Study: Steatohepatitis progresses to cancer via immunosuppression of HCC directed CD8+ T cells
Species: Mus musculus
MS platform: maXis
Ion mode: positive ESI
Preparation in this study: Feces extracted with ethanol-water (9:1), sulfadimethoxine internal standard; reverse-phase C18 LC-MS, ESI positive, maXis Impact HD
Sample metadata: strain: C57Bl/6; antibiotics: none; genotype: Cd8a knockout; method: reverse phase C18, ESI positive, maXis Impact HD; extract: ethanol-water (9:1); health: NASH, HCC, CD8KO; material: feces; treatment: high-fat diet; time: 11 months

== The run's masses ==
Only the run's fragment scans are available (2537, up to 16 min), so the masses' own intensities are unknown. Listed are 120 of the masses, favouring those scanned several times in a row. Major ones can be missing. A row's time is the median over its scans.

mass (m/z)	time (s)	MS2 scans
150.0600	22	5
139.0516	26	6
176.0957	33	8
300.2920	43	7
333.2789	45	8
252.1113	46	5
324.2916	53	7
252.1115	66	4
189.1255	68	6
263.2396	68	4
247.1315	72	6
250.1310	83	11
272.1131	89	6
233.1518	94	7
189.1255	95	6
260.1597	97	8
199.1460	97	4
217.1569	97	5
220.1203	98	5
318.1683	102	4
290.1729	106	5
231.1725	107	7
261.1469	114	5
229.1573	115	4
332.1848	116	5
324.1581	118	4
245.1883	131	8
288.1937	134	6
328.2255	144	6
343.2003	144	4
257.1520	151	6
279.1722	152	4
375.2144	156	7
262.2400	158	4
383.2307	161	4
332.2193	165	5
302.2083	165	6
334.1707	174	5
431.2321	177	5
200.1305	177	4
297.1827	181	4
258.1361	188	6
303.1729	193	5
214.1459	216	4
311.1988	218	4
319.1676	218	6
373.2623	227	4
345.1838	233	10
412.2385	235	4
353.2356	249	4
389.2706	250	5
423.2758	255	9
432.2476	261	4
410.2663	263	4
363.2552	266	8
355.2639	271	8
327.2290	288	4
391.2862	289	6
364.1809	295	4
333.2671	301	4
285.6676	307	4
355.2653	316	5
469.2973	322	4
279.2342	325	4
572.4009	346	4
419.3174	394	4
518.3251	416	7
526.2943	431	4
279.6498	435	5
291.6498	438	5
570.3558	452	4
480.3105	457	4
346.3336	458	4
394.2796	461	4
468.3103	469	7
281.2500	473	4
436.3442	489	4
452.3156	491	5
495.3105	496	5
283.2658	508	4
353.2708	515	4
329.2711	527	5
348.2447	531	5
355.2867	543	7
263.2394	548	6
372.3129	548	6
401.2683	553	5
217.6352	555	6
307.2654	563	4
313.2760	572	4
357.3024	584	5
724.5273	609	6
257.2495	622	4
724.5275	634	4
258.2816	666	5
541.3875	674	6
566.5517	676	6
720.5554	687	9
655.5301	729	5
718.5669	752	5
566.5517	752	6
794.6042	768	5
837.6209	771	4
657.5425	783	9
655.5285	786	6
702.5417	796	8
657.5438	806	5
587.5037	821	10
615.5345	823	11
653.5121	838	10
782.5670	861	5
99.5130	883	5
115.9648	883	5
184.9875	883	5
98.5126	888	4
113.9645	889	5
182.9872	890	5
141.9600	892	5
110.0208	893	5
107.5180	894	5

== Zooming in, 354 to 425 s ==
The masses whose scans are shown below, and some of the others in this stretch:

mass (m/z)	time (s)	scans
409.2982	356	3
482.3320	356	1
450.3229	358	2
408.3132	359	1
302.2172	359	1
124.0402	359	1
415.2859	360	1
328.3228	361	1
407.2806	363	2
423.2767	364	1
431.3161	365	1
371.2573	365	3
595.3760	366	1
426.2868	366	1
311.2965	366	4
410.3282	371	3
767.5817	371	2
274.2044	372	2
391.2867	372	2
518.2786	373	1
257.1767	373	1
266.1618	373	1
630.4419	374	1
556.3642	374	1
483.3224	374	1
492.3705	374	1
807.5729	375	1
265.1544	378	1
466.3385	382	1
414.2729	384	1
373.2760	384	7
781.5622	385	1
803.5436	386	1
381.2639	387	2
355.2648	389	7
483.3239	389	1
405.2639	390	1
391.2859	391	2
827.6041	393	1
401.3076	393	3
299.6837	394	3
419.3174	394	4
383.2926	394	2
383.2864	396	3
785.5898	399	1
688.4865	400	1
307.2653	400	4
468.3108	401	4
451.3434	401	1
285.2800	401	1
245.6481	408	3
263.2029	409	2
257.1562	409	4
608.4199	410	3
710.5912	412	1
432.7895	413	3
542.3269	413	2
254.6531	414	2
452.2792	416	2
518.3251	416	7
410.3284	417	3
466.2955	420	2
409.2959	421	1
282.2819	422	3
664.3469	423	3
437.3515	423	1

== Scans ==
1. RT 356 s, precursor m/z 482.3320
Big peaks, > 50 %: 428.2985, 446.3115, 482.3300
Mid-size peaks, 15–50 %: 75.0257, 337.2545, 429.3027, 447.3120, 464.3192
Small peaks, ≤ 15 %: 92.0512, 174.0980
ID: Tentatively CSCCNC(=O)CCC(C)C1CCC2C3C(O)CC4CC(O)CCC4(C)C3CC(O)C12C or a related isomer (C27H47NO4S, [M+H]+). Class: Steroids and steroid derivatives.
Peak formulas, by exact mass:
75.0257 = C3H7S+
92.0512 = C6H6N+
428.2985 = C27H42NOS+ loss of 3 H2O
446.3115 = C27H44NO2S+ loss of 2 H2O
464.3192 = C27H46NO3S+ loss of H2O
482.3300 = C27H48NO4S+ (precursor)
Ranked candidates for C27H47NO4S [M+H]+:
CSCCNC(=O)CCC(C)C1CCC2C3C(O)CC4CC(O)CCC4(C)C3CC(O)C12C (0.41)
CSCCNC(=O)CCC(C)C1CCC2C3C(O)C(O)C4CC(O)CCC4(C)C3CCC12C (0.12)
something else (0.47)

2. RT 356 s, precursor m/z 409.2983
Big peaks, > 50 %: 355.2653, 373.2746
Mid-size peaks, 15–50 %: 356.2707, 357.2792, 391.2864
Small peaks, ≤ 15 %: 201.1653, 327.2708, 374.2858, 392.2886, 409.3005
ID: C24H41O5+; most likely C24H40O5 as [M+H]+. No structure assigned. Class: Steroids and steroid derivatives.
Peak formulas, by exact mass:
201.1653 = C15H21+
327.2708 = C23H35O+
355.2653 = C24H35O2+ loss of 3 H2O
373.2746 = C24H37O3+ loss of 2 H2O
391.2864 = C24H39O4+ loss of H2O
409.3005 = C24H41O5+ (precursor)

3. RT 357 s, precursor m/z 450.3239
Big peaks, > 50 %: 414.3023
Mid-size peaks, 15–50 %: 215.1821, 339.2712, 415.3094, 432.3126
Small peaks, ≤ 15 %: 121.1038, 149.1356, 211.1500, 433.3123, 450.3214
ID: Level 3: C26H43NO5 | [M+H]+ | Glycoursodeoxycholic acid or isomer | CC(CCC(=O)NCC(=O)O)C1CCC2C3C(O)CC4CC(O)CCC4(C)C3CCC12C The isomer Glycohyodeoxycholic acid (CC(CCC(=O)NCC(=O)O)C1CCC2C3CC(O)C4CC(O)CCC4(C)C3CCC12C) fits about as well. (Lipids and lipid-like molecules > Steroids and steroid derivatives).
Peak formulas, by exact mass:
211.1500 = C16H19+
215.1821 = C16H23+
339.2712 = C24H35O+
414.3023 = C26H40NO3+ loss of 2 H2O
432.3126 = C26H42NO4+ loss of H2O
450.3214 = C26H44NO5+ (precursor)

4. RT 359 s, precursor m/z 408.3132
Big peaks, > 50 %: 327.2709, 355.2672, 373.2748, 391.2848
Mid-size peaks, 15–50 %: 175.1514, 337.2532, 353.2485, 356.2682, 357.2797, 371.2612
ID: C24H42NO4+; most likely C24H38O4 as [M+NH4]+. No structure assigned. Class: Steroids and steroid derivatives.
Peak formulas, by exact mass:
327.2709 = C23H35O+
337.2532 = C24H33O+
355.2672 = C24H35O2+ loss of 2 H2O + NH3
373.2748 = C24H37O3+ loss of H2O + NH3
391.2848 = C24H39O4+ loss of NH3
Ranked candidates for C24H38O4 [M+NH4]+:
3a,7k-chenodeoxy-cholic-acid, CC(CCC(=O)O)C1CCC2C3C(=O)CC4CC(O)CCC4(C)C3CCC12C (0.07)
12-Ketolithocholic acid, CC(CCC(=O)O)C1CCC2C3CCC4CC(O)CCC4(C)C3CC(=O)C12C (0.03)
something else (0.90)

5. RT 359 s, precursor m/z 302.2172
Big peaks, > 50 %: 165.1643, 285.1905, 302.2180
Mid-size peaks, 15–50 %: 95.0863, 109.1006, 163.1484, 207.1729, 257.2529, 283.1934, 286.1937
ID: Ion formula probably C16H32NO2S+. A better scan would help confirm this.

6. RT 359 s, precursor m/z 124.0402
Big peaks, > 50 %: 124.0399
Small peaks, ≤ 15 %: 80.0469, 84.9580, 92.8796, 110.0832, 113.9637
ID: Composition C6H6NO2+; not identified further. A better scan would help confirm this.

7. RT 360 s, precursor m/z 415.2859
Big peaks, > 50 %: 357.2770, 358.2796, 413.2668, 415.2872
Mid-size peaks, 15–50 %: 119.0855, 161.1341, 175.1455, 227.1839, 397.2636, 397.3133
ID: Ion formula probably C24H40NaO4+. A better scan would help confirm this.

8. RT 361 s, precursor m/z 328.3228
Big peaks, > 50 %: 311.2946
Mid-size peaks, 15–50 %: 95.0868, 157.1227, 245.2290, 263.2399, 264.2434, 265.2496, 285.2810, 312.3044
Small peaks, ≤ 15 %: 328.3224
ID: Composition C20H42NO2+; not identified further.
Peak formulas, by exact mass:
95.0868 = C7H11+
157.1227 = C9H17O2+
285.2810 = C18H37O2+ loss of C2H5N
311.2946 = C20H39O2+ loss of NH3
328.3224 = C20H42NO2+ (precursor)

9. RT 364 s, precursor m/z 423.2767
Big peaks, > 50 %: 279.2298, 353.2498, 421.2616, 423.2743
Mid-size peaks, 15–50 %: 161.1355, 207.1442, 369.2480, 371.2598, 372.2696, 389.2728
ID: Precursor loses 3 H2O to 369.2480. No confident formula. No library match.

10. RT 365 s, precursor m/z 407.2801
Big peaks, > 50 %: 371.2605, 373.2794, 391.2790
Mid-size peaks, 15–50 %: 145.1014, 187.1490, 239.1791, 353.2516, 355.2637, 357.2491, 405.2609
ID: Ion formula probably C24H39O5+. Much of the strong signal is not assigned to this ion.

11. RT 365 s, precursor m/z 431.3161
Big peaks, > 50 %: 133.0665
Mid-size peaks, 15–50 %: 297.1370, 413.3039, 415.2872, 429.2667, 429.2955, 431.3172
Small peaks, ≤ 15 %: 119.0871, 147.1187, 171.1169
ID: Ion formula probably C27H43O4+.
Peak formulas, by exact mass:
119.0871 = C9H11+
133.0665 = C9H9O+
147.1187 = C11H15+
171.1169 = C13H15+
413.3039 = C27H41O3+ loss of H2O
415.2872 = C26H39O4+ loss of CH4
431.3172 = C27H43O4+ (precursor)

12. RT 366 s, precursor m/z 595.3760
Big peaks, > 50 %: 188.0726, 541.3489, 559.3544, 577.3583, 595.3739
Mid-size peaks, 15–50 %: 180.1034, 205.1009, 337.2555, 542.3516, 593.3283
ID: [M+H]+ of C35H50N2O6; probably Trp-CA, CC(CCC(=O)NC(Cc1c[nH]c2ccccc12)C(=O)O)C1CCC2C3C(O)CC4CC(O)CCC4(C)C3CC(O)C12C or a near isomer. Class: Steroids and steroid derivatives.
Peak formulas, by exact mass:
180.1034 = C10H14NO2+
188.0726 = C11H10NO2+
205.1009 = C16H13+
337.2555 = C24H33O+
541.3489 = C35H45N2O3+ loss of 3 H2O
559.3544 = C35H47N2O4+ loss of 2 H2O
595.3739 = C35H51N2O6+ (precursor)
Ranked candidates for C35H50N2O6 [M+H]+:
Trp-CA, CC(CCC(=O)NC(Cc1c[nH]c2ccccc12)C(=O)O)C1CCC2C3C(O)CC4CC(O)CCC4(C)C3CC(O)C12C (0.45)
CC(CCC(=O)n1cc(CC(N)C(=O)O)c2ccccc21)C1CCC2C3C(O)CC4CC(O)CCC4(C)C3CC(O)C12C (0.06)
CC(CCC(=O)NCCCN1C(=O)c2ccccc2C1=O)C1CCC2C3C(O)CC4CC(O)CCC4(C)C3CC(O)C12C (0.03)
something else (0.46)

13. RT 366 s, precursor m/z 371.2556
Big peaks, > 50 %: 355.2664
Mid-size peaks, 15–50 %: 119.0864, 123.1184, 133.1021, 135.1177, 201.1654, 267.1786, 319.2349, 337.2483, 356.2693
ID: Composition C24H35O3+; not identified further. A better scan would help confirm this.

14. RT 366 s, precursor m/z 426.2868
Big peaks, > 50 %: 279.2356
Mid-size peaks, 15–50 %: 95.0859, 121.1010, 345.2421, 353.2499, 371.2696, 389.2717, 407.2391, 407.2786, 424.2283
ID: Ion formula probably C23H40NO6+.

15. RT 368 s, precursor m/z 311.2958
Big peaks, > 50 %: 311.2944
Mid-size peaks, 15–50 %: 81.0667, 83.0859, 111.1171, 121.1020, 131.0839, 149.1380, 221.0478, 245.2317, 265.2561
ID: Tentatively the lipid FA 18:1 ethyl ester (C20H38O2, [M+H]+). Much of the strong signal is not assigned to this ion.

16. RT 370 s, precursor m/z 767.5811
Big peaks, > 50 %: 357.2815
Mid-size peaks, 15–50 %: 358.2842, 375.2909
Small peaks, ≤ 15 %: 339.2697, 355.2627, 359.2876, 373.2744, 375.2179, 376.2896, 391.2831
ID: C48H79O7+; most likely C48H78O7 as [M+H]+. No structure assigned. Class: Steroids and steroid derivatives.
Peak formulas, by exact mass:
339.2697 = C24H35O+
355.2627 = C24H35O2+
357.2815 = C24H37O2+
373.2744 = C24H37O3+
375.2179 = C22H31O5+
375.2909 = C24H39O3+
391.2831 = C24H39O4+
Ranked candidates for C48H78O7 [M+H]+:
CC(CCC(=O)OC1CCC2(C)C(C1)CC(O)C1C2CCC2(C)C(C(C)CCC(=O)O)CCC12)C1CCC2C3C(O)CC4CC(O)CCC4(C)C3CCC12C (0.12)
CC(CCC(=O)OC1CCC2(C)C(CCC3C2CC(O)C2(C)C(C(C)CCC(=O)O)CCC32)C1)C1CCC2C3CCC4CC(O)CCC4(C)C3CC(O)C12C (0.08)
CC(CCC(=O)O)C1CCC2C3C(O)CC4CC(OC(=O)CCC(C)C5CCC6C7CCC8CC(O)CCC8(C)C7CC(O)C56C)CCC4(C)C3CCC12C (0.03)
CC(CCC(=O)OC1CCC2(C)C(C1)CC(O)C1C2CCC2(C)C(C(C)CCC(=O)O)CCC12)C1CCC2C3CC(O)C4CC(O)CCC4(C)C3CCC12C (0.03)
CC(CCC(=O)OC1CC2CC(O)CCC2(C)C2CCC3(C)C(C(C)CCC(=O)O)CCC3C12)C1CCC2C3C(O)CC4CC(O)CCC4(C)C3CCC12C (0.03)
something else (0.71)

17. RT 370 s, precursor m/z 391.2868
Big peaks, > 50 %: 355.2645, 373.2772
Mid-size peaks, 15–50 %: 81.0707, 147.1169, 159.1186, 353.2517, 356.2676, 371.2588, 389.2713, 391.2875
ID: Composition C24H39O4+; not identified further. Class: Steroids and steroid derivatives. Possibly formed in the source.
Peak formulas, by exact mass:
81.0707 = C6H9+
147.1169 = C11H15+
159.1186 = C12H15+
355.2645 = C24H35O2+ loss of 2 H2O
373.2772 = C24H37O3+ loss of H2O
391.2875 = C24H39O4+ (precursor)

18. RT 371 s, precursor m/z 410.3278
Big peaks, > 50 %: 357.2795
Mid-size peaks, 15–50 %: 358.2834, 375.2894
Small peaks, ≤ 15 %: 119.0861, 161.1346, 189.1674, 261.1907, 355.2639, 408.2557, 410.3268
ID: C24H44NO4+; most likely C24H40O4 as [M+NH4]+. No structure assigned. Class: Steroids and steroid derivatives.
Peak formulas, by exact mass:
119.0861 = C9H11+
161.1346 = C12H17+
357.2795 = C24H37O2+ loss of 2 H2O + NH3
375.2894 = C24H39O3+ loss of H2O + NH3
410.3268 = C24H44NO4+ (precursor)
Ranked candidates for C24H40O4 [M+NH4]+:
Deoxycholic acid, CC(CCC(=O)O)C1CCC2C3CCC4CC(O)CCC4(C)C3CC(O)C12C (0.20)
Hyodeoxycholic acid, CC(CCC(=O)O)C1CCC2C3CC(O)C4CC(O)CCC4(C)C3CCC12C (0.12)
ChenoDeoxyCholic acid, CC(CCC(=O)O)C1CCC2C3C(O)CC4CC(O)CCC4(C)C3CCC12C (0.08)
11beta,12beta-Dihydroxy-5beta-cholan-24-oic Acid, CC(CCC(=O)O)C1CCC2C3CCC4CCCCC4(C)C3C(O)C(O)C12C (0.07)
CC(CCC(=O)O)C1CCC2C3CCC4CC(O)CCC4(C)C3C(O)CC12C (0.06)
something else (0.47)

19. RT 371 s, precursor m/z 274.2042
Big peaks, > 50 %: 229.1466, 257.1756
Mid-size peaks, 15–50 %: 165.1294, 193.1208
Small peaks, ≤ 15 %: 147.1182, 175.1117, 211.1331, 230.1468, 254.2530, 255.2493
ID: Ion formula probably C14H28NO4+. A better scan would help confirm this.

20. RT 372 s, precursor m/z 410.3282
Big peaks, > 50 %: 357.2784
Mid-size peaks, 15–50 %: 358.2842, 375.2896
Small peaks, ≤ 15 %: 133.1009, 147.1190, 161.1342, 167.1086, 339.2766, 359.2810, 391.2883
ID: C24H44NO4+; most likely C24H40O4 as [M+NH4]+. No structure assigned. Class: Steroids and steroid derivatives.
Peak formulas, by exact mass:
133.1009 = C10H13+
161.1342 = C12H17+
167.1086 = C10H15O2+
357.2784 = C24H37O2+ loss of 2 H2O + NH3
375.2896 = C24H39O3+ loss of H2O + NH3
Ranked candidates for C24H40O4 [M+NH4]+:
Hyodeoxycholic acid, CC(CCC(=O)O)C1CCC2C3CC(O)C4CC(O)CCC4(C)C3CCC12C (0.07)
COC(=O)CC(C)C1CCC2C3C(O)CC4CC(O)CCC4(C)C3CCC12C (0.06)
ChenoDeoxyCholic acid, CC(CCC(=O)O)C1CCC2C3C(O)CC4CC(O)CCC4(C)C3CCC12C (0.05)
Deoxycholic acid, CC(CCC(=O)O)C1CCC2C3CCC4CC(O)CCC4(C)C3CC(O)C12C (0.05)
something else (0.77)

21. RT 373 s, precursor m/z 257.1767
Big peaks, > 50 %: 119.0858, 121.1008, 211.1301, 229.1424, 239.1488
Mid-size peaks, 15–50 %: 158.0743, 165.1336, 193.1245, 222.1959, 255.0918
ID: Composition C14H25O4+; not identified further. A better scan would help confirm this. Much of the strong signal is not assigned to this ion.

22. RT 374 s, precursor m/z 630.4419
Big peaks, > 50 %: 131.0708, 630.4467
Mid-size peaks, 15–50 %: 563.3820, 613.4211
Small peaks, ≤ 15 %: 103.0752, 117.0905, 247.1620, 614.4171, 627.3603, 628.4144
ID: Ion formula probably C30H64NO12+. A better scan would help confirm this.
Peak formulas, by exact mass:
103.0752 = C5H11O2+
117.0905 = C6H13O2+
131.0708 = C6H11O3+
563.3820 = C29H55O10+
613.4211 = C30H61O12+ loss of NH3
614.4171 = C29H60NO12+ loss of CH4
630.4467 = C30H64NO12+ (precursor)

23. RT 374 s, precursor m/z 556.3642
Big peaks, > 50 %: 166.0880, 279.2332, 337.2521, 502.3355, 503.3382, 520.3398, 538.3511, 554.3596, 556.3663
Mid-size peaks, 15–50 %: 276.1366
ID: Tentatively Phe-CA, CC(CCC(=O)NC(Cc1ccccc1)C(=O)O)C1CCC2C3C(O)CC4CC(O)CCC4(C)C3CC(O)C12C or a related isomer (C33H49NO6, [M+H]+). Class: Steroids and steroid derivatives.
Peak formulas, by exact mass:
166.0880 = C9H12NO2+
279.2332 = C18H31O2+
337.2521 = C24H33O+
502.3355 = C33H44NO3+ loss of 3 H2O
503.3382 = C30H47O6+ loss of C3H3N
520.3398 = C33H46NO4+ loss of 2 H2O
538.3511 = C33H48NO5+ loss of H2O
556.3663 = C33H50NO6+ (precursor)
Ranked candidates for C33H49NO6 [M+H]+:
Phe-CA, CC(CCC(=O)NC(Cc1ccccc1)C(=O)O)C1CCC2C3C(O)CC4CC(O)CCC4(C)C3CC(O)C12C (0.21)
COC(=O)C(NC(=O)CCC(C)C1CCC2C3C(O)CC4CC(O)CCC4(C)C3CC(O)C12C)c1ccccc1 (0.07)
CCOC(=O)c1ccc(NC(=O)CCC(C)C2CCC3C4C(O)CC5CC(O)CCC5(C)C4CC(O)C23C)cc1 (0.04)
something else (0.68)

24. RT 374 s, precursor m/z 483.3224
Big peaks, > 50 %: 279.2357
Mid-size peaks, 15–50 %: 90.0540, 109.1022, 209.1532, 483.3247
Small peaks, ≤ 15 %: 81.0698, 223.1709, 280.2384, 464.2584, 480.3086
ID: Tentatively the lipid PE-Cer 20:0;O3 (C22H47N2O7P, [M+H]+). A better scan would help confirm this.
Peak formulas, by exact mass:
81.0698 = C6H9+
90.0540 = C3H8NO2+
109.1022 = C8H13+
209.1532 = C13H21O2+
223.1709 = C14H23O2+
483.3247 = C22H48N2O7P+ (precursor)

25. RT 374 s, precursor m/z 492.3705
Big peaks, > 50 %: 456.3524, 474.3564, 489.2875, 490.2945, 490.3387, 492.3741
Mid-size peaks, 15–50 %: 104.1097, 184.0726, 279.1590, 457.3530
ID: Precursor loses 2 H2O to 456.3524. No confident formula. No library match.

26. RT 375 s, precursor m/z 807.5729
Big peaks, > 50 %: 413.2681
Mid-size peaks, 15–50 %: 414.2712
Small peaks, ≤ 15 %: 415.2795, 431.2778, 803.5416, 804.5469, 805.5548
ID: Composition C48H80NaO8+; not identified further. Class: Steroids and steroid derivatives.
Ranked candidates for C24H40O4 [2M+Na]+:
ChenoDeoxyCholic acid, CC(CCC(=O)O)C1CCC2C3C(O)CC4CC(O)CCC4(C)C3CCC12C (0.12)
Hyodeoxycholic acid, CC(CCC(=O)O)C1CCC2C3CC(O)C4CC(O)CCC4(C)C3CCC12C (0.09)
CC(CCC(=O)O)C1CCC2C3CCC4CC(O)CCC4(C)C3C(O)CC12C (0.07)
Isodeoxycholic acid, CC(CCC(=O)O)C1CCC2C3C(O)CC4CCCCC4(C)C3CC(O)C12C (0.03)
something else (0.69)

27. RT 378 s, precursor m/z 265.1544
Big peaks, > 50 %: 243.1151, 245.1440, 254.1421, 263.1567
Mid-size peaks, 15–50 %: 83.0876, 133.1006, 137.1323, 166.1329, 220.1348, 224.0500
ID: Ion formula probably C14H21N2O3+. This spectrum alone may not be enough to confirm it. Much of the strong signal is not assigned to this ion.

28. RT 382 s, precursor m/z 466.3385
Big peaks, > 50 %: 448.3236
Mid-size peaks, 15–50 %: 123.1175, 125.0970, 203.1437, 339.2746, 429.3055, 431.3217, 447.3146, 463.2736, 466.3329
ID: Ion formula probably C27H48NO3S+. A better scan would help confirm this.
Peak formulas, by exact mass:
123.1175 = C9H15+
125.0970 = C8H13O+
203.1437 = C14H19O+
339.2746 = C21H39OS+
448.3236 = C27H46NO2S+ loss of H2O
466.3329 = C27H48NO3S+ (precursor)
Ranked candidates:
CSCCNC(=O)CCC(C)C1CCC2C3CCC4CC(O)CCC4(C)C3CC(O)C12C as [M+H]+ (0.09)
CSCCNC(=O)CCC(C)C1CCC2C3C(O)CC4CC(O)CCC4(C)C3CCC12C as [M+H]+ (0.07)
CC(=O)SCC1CCC2(C)C(CCC3C2CCC2(C)C(C(C)CCC(=O)O)CCC32)C1 as [M+NH4]+ (0.04)
something else (0.80)

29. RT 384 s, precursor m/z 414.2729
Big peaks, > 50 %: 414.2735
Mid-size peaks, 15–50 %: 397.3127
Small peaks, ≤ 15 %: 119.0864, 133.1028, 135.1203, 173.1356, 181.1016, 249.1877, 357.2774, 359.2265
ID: Low-mass fragments fit 133.1028 C10H13+, 119.0864 C9H11+. No confident formula. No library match.

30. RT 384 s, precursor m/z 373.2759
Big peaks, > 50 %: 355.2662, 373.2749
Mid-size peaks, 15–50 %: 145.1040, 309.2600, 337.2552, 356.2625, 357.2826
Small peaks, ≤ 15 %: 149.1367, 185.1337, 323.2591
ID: Composition C24H37O3+; not identified further. Class: Steroids and steroid derivatives.
Peak formulas, by exact mass:
185.1337 = C14H17+
309.2600 = C23H33+ loss of CH2O2 + H2O
323.2591 = C20H35O3+ loss of C4H2
337.2552 = C24H33O+ loss of 2 H2O
355.2662 = C24H35O2+ loss of H2O
373.2749 = C24H37O3+ (precursor)

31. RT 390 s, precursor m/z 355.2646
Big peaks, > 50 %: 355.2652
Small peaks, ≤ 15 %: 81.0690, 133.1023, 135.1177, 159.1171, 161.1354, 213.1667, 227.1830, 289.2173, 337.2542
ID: Composition C24H35O2+; not identified further.
Peak formulas, by exact mass:
81.0690 = C6H9+
133.1023 = C10H13+
135.1177 = C10H15+
159.1171 = C12H15+
289.2173 = C19H29O2+ loss of C5H6
337.2542 = C24H33O+ loss of H2O
355.2652 = C24H35O2+ (precursor)
Ranked candidates for C24H38O4 [M+H-2H2O]+:
7alpha-hydroxy-3-oxo-5beta-cholan-24-oate, CC(CCC(=O)O)C1CCC2C3C(O)CC4CC(=O)CCC4(C)C3CCC12C (0.21)
3beta,6beta-Dihydroxychol-4-en-24-oic Acid, CC(CCC(=O)O)C1CCC2C3CC(O)C4=CC(O)CCC4(C)C3CCC12C (0.14)
3beta,12alpha-Dihydroxychol-5-en-24-oic Acid, CC(CCC(=O)O)C1CCC2C3CC=C4CC(O)CCC4(C)C3CC(O)C12C (0.03)
something else (0.62)

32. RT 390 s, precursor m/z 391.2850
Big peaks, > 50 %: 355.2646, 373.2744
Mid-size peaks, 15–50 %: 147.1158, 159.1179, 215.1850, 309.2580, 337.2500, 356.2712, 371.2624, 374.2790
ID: Composition C24H39O4+; not identified further. Class: Steroids and steroid derivatives.
Peak formulas, by exact mass:
159.1179 = C12H15+
309.2580 = C23H33+
355.2646 = C24H35O2+ loss of 2 H2O
373.2744 = C24H37O3+ loss of H2O

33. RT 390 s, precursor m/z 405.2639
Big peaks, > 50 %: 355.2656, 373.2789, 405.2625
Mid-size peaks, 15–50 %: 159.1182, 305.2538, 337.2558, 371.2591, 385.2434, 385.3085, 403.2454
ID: Ion formula probably C24H37O5+.

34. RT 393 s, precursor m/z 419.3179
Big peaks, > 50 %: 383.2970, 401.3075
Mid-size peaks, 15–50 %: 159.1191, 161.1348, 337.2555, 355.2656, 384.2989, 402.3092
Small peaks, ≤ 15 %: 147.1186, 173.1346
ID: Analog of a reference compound (COC(=O)CCC(C)C1CCC2C3CC(=O)C4CC(O)CCC4(C)C3CCC12C); mass difference +14.0157, +CH2. 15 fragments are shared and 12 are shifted. So [M+H]+ of C26H42O4. The scaffold is a hypothesis.
Peak formulas, by exact mass:
147.1186 = C11H15+
173.1346 = C13H17+
337.2555 = C24H33O+
355.2656 = C24H35O2+
383.2970 = C26H39O2+ loss of 2 H2O
401.3075 = C26H41O3+ loss of H2O

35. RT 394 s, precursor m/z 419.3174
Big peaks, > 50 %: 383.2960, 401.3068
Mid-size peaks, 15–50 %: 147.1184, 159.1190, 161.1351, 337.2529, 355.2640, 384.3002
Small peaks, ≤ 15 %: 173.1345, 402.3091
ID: Level 3: related to the [M+H-H2O]+ ion of Muricholic acid, CC(CCC(=O)O)C1CCC2C3C(O)C(O)C4CC(O)CCC4(C)C3CCC12C, with +C2H4 (+28.0313 Da). (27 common, 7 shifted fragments) Ion formula C26H43O4+. The scaffold is a hypothesis.
Peak formulas, by exact mass:
147.1184 = C11H15+
159.1190 = C12H15+
173.1345 = C13H17+
337.2529 = C24H33O+
355.2640 = C24H35O2+
383.2960 = C26H39O2+ loss of 2 H2O
401.3068 = C26H41O3+ loss of H2O

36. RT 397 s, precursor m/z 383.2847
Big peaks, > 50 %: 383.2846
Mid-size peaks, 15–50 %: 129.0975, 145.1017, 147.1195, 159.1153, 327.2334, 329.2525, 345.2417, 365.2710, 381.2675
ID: Precursor loses 3 H2O to 329.2525. Low-mass fragments fit 145.1017 C11H13+. No confident formula. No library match.

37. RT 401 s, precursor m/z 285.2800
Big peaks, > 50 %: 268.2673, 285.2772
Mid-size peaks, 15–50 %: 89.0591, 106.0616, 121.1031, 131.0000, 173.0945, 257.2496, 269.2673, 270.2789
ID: Ion formula probably C18H37O2+. Much of the strong signal is not assigned to this ion.

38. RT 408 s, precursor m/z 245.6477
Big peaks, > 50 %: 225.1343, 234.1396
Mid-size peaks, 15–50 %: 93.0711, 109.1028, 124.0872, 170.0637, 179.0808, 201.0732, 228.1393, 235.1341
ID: No confident formula. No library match.

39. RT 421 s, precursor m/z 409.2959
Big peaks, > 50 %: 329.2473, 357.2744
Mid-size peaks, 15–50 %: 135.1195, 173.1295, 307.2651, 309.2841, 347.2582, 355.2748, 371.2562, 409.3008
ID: Ion formula probably C24H41O5+. Much of the strong signal is not assigned to this ion.

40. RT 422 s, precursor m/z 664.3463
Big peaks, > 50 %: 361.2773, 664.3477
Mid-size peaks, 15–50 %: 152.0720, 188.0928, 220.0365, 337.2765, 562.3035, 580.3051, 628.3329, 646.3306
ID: C31H55NO12P+; most likely C31H54NO12P as [M+H]+. No structure assigned.
Peak formulas, by exact mass:
152.0720 = C8H10NO2+
188.0928 = C8H14NO4+
220.0365 = C7H11NO5P+
337.2765 = C21H37O3+
361.2773 = C23H37O3+
580.3051 = C30H47NO8P+
664.3477 = C31H55NO12P+ (precursor)
Ranked candidates for C31H54NO12P [M+H]+:
CCCCCC=CCC=CCC=CCC=CCCCC(=O)OC(CO)COP(=O)(O)OCCNCC1(O)OCC(O)C(O)C1O (in silico) (0.08)
CCCCCC=CCC=CCC=CCC=CCCCC(=O)OCC(O)COP(=O)(O)OCCNCC1(O)OCC(O)C(O)C1O (in silico) (0.06)
something else (0.86)

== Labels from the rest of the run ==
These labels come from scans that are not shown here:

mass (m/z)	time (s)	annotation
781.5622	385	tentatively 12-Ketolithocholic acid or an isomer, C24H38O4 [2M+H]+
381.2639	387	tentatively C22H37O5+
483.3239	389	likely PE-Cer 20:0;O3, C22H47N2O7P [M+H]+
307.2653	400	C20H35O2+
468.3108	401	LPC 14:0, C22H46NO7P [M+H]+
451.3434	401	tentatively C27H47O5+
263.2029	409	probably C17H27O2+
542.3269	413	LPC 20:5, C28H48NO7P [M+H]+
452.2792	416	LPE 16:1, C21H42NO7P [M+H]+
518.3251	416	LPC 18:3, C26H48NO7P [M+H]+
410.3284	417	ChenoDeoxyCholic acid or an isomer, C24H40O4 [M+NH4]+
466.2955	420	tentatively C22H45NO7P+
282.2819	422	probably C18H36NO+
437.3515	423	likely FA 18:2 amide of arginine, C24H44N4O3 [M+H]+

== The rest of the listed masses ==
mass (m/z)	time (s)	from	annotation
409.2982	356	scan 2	probably C24H40O5 [M+H]+
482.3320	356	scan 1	tentatively CSCCNC(=O)CCC(C)C1CCC2C3C(O)CC4CC(O)CCC4(C)C3CC(O)C12C or an isomer, C27H47NO4S [M+H]+
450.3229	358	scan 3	tentatively Glycoursodeoxycholic acid or an isomer, C26H43NO5 [M+H]+
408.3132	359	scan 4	probably C24H38O4 [M+NH4]+
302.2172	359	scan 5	tentatively C16H32NO2S+
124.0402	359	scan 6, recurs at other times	probably C6H6NO2+ (perhaps background, or a peak's tail)
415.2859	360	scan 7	tentatively C24H40NaO4+
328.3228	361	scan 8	C20H42NO2+
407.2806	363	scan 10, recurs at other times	tentatively C24H39O5+ (the spectrum may be mixed) (perhaps background, or a peak's tail)
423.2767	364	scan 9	not assigned
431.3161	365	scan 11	tentatively C27H43O4+
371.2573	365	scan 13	probably C24H35O3+
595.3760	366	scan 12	likely Trp-CA or an isomer, C35H50N2O6 [M+H]+
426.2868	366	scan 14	tentatively C23H40NO6+
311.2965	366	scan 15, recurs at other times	tentatively FA 18:1 ethyl ester, C20H38O2 [M+H]+ (the spectrum may be mixed) (perhaps background, or a peak's tail)
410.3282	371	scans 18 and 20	probably C24H40O4 [M+NH4]+
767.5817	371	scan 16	probably C48H78O7 [M+H]+
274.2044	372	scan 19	tentatively C14H28NO4+
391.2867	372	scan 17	C24H39O4+
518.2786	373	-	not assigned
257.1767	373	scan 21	probably C14H25O4+ (the spectrum may be mixed)
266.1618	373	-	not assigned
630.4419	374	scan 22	tentatively C30H64NO12+
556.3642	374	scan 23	tentatively Phe-CA or an isomer, C33H49NO6 [M+H]+
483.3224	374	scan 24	tentatively PE-Cer 20:0;O3, C22H47N2O7P [M+H]+
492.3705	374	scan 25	not assigned
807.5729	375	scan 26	C48H80NaO8+
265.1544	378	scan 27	tentatively C14H21N2O3+ (the spectrum may be mixed)
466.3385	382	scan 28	tentatively C27H48NO3S+
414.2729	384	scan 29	not assigned
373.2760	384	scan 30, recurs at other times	C24H37O3+ (perhaps background, or a peak's tail)
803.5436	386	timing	probably [2M+Na]+ of the molecule that gives 781.5622 (tentatively 12-Ketolithocholic acid or an isomer)
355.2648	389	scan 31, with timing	probably [M+H-2H2O]+ of the molecule that gives 781.5622 (tentatively 12-Ketolithocholic acid or an isomer)
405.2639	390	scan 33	tentatively C24H37O5+
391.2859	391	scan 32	C24H39O4+
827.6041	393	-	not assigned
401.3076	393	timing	probably [M+H-H2O]+ of the molecule that gives 419.3174 (C26H42O4)
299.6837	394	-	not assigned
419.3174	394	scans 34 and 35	probably C26H42O4 [M+H]+
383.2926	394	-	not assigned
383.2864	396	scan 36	not assigned
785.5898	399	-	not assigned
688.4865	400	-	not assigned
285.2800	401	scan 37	tentatively C18H37O2+ (the spectrum may be mixed)
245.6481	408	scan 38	not assigned
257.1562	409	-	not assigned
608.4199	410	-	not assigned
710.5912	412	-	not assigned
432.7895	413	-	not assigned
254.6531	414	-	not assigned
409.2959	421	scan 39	tentatively C24H41O5+ (the spectrum may be mixed)
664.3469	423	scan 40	probably C31H54NO12P [M+H]+

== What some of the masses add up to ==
- At 385 s, 3 masses probably come from one molecule, tentatively 12-Ketolithocholic acid or an isomer (C24H38O4): 781.5622 [2M+H]+, 355.2648 [M+H-2H2O]+ and 803.5436 [2M+Na]+.
- At 394 s, 2 masses probably come from one molecule, C26H42O4: 419.3174 [M+H]+ and 401.3076 [M+H-H2O]+.